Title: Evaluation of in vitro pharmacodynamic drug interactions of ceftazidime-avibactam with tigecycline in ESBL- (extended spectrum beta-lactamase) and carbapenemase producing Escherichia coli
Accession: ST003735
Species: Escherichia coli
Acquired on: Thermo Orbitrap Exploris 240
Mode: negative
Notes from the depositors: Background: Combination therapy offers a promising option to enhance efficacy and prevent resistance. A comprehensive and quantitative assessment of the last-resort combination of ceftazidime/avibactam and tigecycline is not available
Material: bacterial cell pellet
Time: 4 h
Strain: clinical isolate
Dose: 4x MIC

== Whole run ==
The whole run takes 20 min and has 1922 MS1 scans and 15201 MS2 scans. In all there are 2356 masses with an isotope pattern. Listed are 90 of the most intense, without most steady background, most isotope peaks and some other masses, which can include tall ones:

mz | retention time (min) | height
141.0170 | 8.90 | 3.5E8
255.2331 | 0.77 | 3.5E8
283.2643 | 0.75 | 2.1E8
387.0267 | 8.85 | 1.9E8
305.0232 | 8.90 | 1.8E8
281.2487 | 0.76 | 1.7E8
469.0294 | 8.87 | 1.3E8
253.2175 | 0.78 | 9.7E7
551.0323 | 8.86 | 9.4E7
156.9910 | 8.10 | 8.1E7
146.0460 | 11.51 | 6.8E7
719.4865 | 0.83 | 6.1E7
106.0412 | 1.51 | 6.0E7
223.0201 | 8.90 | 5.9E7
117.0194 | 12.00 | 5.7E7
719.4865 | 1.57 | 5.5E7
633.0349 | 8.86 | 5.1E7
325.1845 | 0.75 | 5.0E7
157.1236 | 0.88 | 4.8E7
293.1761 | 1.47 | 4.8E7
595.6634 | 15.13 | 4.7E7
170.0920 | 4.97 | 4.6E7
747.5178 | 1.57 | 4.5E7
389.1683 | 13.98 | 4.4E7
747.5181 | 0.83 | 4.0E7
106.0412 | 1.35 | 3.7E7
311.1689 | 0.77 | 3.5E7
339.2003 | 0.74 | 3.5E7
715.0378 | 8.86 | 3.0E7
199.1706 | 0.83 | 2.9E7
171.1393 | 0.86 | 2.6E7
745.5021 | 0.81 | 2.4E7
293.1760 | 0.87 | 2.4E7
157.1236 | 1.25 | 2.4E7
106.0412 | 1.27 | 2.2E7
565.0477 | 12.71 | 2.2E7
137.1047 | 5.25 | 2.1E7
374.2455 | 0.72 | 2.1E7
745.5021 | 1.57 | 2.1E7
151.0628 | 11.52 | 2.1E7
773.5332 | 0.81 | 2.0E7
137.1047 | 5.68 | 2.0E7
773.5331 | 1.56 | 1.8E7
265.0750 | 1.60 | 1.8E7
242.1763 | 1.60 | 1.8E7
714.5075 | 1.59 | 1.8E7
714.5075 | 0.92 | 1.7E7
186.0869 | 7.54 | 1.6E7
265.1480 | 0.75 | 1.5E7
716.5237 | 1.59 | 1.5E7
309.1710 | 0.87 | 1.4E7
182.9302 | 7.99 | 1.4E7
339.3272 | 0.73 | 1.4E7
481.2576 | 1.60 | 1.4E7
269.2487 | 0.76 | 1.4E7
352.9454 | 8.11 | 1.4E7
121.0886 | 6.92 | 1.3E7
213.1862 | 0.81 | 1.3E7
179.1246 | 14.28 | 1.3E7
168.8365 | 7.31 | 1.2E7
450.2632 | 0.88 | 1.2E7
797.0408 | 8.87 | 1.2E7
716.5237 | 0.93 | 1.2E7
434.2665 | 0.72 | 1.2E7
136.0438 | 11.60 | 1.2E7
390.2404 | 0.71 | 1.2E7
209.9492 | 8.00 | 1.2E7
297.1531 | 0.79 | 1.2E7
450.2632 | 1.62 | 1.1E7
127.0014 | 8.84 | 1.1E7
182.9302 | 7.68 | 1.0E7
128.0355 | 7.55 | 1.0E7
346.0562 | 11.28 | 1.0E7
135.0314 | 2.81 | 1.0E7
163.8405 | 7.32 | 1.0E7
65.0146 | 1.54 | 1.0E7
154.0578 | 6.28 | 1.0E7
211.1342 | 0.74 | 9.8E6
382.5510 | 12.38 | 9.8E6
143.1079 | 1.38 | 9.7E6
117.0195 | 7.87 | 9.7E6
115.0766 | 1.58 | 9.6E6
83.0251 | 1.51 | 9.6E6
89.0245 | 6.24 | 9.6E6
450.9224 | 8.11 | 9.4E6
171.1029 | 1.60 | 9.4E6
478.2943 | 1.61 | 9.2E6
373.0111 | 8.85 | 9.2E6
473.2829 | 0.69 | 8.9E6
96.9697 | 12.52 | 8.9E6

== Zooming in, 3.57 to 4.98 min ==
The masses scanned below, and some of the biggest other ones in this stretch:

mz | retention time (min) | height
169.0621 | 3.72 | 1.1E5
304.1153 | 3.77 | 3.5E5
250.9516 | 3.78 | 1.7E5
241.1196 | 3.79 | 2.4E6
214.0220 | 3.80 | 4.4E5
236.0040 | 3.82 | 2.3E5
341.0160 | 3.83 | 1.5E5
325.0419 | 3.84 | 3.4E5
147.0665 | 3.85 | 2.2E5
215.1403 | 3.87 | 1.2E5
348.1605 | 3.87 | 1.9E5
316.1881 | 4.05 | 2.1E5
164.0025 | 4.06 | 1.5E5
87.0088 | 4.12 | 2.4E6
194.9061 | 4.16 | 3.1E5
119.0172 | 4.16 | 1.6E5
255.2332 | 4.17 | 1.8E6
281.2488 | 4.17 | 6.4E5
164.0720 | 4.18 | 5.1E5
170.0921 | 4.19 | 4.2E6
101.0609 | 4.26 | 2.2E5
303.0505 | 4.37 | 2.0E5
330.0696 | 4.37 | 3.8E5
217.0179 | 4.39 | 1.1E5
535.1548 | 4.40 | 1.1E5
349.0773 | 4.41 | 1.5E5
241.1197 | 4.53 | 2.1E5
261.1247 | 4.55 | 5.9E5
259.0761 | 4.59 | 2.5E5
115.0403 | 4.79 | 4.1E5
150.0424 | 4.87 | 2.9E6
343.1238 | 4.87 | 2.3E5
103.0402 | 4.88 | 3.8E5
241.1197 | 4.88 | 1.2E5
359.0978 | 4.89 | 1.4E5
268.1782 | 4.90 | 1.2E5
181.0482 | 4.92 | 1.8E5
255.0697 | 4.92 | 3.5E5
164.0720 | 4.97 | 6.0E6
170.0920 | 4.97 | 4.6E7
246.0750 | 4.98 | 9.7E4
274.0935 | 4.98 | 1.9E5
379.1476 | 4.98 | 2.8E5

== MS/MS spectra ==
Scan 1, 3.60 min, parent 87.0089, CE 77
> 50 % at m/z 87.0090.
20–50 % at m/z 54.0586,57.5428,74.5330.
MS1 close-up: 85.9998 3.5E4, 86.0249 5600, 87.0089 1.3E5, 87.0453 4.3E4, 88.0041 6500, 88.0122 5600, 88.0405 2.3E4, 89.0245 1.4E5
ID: The ion is C3H3O3-. This scan alone may not settle the call.

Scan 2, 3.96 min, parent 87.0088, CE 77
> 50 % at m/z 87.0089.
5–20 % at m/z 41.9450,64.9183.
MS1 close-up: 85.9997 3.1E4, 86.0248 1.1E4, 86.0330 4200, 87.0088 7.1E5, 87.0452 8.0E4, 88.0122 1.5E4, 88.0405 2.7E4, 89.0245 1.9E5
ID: The ion is C3H3O3-. This scan alone may not settle the call.

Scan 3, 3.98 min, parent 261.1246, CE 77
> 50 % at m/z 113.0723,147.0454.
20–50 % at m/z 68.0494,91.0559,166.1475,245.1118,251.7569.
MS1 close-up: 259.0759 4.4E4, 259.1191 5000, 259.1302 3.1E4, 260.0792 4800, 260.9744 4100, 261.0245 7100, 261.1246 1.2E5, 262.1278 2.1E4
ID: Tentative composition C14H17N2O3-. This scan alone may not settle the call.
Fragment ions: 147.0454: C9H7O2- (loss of C5H10N2O); 113.0723: C5H9N2O- (loss of C9H8O2); 91.0559: C7H7- (loss of C7H10N2O3)
Structure candidates for C14H18N2O3 [M-H]-, most likely first: Prolylyphenylalanine, O=C(O)C(Cc1ccccc1)NC(=O)C1CCCN1, p=0.12; something else, p=0.88

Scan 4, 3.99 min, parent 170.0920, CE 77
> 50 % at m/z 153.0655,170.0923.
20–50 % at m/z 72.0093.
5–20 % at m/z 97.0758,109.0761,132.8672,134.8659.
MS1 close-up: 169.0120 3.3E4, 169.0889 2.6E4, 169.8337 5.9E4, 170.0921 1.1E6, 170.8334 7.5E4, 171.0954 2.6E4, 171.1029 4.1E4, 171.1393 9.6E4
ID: Losses from the precursor: NH3 to 153.0655.

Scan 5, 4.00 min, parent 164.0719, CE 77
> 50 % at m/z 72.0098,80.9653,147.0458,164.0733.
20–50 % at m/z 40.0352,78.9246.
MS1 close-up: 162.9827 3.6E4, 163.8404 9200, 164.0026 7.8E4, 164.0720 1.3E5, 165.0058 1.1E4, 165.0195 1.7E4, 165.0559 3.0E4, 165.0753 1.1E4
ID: Tentatively Phenylalanine, NC(Cc1ccccc1)C(=O)O or a related isomer (C9H11NO2, [M-H]-).

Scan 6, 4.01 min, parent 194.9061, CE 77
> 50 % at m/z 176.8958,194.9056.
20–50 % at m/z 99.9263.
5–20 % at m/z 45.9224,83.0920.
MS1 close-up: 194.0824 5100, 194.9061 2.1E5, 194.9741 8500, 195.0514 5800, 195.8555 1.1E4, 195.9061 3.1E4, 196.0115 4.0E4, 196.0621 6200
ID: Reads as inorganic or metal-containing ion.

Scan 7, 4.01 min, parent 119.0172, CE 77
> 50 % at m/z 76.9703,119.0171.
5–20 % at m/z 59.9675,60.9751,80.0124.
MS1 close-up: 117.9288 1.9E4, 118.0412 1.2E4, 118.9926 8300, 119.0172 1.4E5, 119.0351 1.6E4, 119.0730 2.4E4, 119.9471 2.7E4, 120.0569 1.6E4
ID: Tentative composition C4H7O2S-. Likely class: Sulfonyls.
Fragment ions: 119.0171: precursor; 76.9703: CHO2S- (loss of C3H6); 60.9751: CHOS- (loss of C3H6O)

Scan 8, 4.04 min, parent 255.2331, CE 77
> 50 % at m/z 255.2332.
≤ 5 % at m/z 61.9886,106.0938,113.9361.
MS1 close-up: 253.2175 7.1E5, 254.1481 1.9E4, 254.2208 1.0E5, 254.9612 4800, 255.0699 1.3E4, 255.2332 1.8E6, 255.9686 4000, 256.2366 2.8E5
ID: The ion is C16H31O2-.

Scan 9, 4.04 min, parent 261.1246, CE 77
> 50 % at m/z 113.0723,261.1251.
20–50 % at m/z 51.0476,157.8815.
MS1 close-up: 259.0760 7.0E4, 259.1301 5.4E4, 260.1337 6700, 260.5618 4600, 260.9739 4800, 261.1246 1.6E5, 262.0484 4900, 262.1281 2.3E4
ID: C14H17N2O3-; most likely C14H18N2O3 as [M-H]-. No structure assigned. Likely class: Carboxylic acids and derivatives.
Fragment ions: 261.1251: precursor; 113.0723: C5H9N2O- (loss of C9H8O2)

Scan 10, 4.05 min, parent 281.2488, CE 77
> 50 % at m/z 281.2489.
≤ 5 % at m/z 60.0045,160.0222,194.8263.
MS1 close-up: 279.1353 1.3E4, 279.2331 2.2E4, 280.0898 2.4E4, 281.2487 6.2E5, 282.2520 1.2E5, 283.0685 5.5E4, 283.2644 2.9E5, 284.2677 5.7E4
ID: The ion is C18H33O2-. May be an in-source fragment.

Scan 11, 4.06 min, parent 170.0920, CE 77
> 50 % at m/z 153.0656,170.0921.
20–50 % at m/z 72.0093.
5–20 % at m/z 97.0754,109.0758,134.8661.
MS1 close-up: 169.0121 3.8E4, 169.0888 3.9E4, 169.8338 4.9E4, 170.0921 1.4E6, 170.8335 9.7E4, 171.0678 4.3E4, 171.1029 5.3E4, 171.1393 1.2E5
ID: Losses from the precursor: NH3 to 153.0656.

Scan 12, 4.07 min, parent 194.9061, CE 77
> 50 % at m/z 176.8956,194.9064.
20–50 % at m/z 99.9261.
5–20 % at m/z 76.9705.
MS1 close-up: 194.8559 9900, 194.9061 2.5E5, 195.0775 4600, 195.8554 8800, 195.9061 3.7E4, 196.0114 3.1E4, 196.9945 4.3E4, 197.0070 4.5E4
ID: Reads as inorganic or metal-containing ion.

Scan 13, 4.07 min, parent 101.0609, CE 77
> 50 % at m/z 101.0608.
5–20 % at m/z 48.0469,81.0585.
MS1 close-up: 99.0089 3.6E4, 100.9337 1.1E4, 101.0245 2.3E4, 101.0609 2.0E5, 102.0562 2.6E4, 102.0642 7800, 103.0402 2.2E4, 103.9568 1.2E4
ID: The ion is C5H9O2-. This scan alone may not settle the call.

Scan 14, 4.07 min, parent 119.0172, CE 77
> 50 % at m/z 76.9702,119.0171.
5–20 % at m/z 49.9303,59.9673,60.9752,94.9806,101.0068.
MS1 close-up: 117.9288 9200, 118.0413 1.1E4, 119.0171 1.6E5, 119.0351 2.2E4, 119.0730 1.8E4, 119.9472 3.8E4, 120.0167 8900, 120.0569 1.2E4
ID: Tentative composition C4H7O2S-. Likely class: Sulfonyls.
Fragment ions: 119.0171: precursor; 101.0068: C4H5OS- (loss of H2O); 76.9702: CHO2S- (loss of C3H6); 60.9752: CHOS- (loss of C3H6O)

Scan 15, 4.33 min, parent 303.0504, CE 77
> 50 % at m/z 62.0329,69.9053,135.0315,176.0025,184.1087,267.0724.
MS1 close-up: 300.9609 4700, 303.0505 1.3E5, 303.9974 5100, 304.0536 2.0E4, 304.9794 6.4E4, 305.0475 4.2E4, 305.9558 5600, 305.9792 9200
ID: [M+Cl]- of C10H12N4O5; best candidate, uncertain: Inosine, O=c1nc[nH]c2c1ncn2C1OC(CO)C(O)C1O.

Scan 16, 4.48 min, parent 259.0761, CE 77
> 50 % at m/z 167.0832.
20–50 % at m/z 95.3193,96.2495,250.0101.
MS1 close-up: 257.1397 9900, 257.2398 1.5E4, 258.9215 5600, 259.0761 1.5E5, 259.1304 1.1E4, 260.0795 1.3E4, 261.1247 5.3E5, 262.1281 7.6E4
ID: The ion is C10H15N2O4S-. This scan alone may not settle the call. Much of the strong signal is not assigned to this ion.

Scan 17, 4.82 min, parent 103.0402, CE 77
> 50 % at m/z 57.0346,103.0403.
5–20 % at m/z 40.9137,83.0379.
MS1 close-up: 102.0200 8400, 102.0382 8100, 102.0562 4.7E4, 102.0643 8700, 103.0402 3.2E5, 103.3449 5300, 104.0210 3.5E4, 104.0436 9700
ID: The ion is C4H7O3-.
Fragment ions: 103.0403: precursor; 57.0346: C3H5O- (loss of CH2O2)

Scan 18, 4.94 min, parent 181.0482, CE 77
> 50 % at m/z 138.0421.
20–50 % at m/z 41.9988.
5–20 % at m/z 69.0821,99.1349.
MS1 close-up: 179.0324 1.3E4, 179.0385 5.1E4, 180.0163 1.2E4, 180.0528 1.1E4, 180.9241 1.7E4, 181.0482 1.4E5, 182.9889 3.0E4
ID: Tentative composition C5H5N6O2-.
Fragment ions: 41.9988: CNO- (loss of C4H5N5O)

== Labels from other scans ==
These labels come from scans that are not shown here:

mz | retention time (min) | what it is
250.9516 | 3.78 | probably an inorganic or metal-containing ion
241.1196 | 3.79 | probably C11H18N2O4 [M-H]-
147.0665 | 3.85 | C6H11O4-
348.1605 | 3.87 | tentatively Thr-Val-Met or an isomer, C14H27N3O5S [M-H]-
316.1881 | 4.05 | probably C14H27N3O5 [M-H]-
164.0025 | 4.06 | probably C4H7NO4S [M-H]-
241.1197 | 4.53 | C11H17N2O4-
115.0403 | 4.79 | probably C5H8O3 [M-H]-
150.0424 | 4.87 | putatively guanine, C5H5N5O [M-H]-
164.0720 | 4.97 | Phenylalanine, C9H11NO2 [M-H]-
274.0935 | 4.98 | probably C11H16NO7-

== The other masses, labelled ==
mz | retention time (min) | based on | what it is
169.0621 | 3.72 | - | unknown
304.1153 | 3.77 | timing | probably [M+NO3]- of the molecule that gives 241.1196 (C11H18N2O4)
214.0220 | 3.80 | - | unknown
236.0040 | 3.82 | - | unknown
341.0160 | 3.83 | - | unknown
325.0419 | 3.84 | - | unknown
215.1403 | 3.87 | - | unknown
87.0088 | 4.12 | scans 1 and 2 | probably C3H3O3-
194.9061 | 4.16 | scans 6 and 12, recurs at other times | probably an inorganic or metal-containing ion (perhaps background, or a peak's tail)
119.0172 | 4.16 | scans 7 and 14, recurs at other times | tentatively C4H7O2S- (perhaps background, or a peak's tail)
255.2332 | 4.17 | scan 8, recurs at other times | probably C16H31O2- (perhaps background, or a peak's tail)
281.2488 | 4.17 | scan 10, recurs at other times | probably C18H33O2- (perhaps background, or a peak's tail)
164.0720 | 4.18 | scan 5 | tentatively Phenylalanine or an isomer, C9H11NO2 [M-H]-
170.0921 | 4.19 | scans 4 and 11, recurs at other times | unknown (perhaps background, or a peak's tail)
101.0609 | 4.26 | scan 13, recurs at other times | probably C5H9O2- (perhaps background, or a peak's tail)
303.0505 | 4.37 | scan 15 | tentatively Inosine, C10H12N4O5 [M+Cl]-
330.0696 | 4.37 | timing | probably [M+NO3]- of the molecule that gives 303.0505 (tentatively Inosine)
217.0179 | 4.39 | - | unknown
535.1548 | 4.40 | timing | probably [2M-H]- of the molecule that gives 303.0505 (tentatively Inosine)
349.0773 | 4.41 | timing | probably [M-H+CH3COONa]- of the molecule that gives 303.0505 (tentatively Inosine)
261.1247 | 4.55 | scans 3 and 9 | probably C14H18N2O3 [M-H]-
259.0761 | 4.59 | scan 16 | probably C10H15N2O4S- (the spectrum may be mixed)
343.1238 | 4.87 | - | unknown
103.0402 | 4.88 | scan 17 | C4H7O3-
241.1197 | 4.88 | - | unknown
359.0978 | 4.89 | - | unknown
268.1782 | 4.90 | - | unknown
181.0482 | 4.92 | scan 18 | tentatively C5H5N6O2-
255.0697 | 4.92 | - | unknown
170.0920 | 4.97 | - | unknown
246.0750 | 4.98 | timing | probably [M-H+CH3COONa]- of the molecule that gives 164.0720 (Phenylalanine)
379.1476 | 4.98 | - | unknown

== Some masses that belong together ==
- At 3.79 min, 2 masses probably come from one molecule, C11H18N2O4: 241.1196 [M-H]- and 304.1153 [M+NO3]-.
- At 4.37 min, 4 masses probably come from one molecule, tentatively Inosine (C10H12N4O5): 303.0505 [M+Cl]-, 330.0696 [M+NO3]-, 349.0773 [M-H+CH3COONa]- and 535.1548 [2M-H]-.
- At 4.97 min, 2 masses probably come from one molecule, Phenylalanine (C9H11NO2): 164.0720 [M-H]- and 246.0750 [M-H+CH3COONa]-.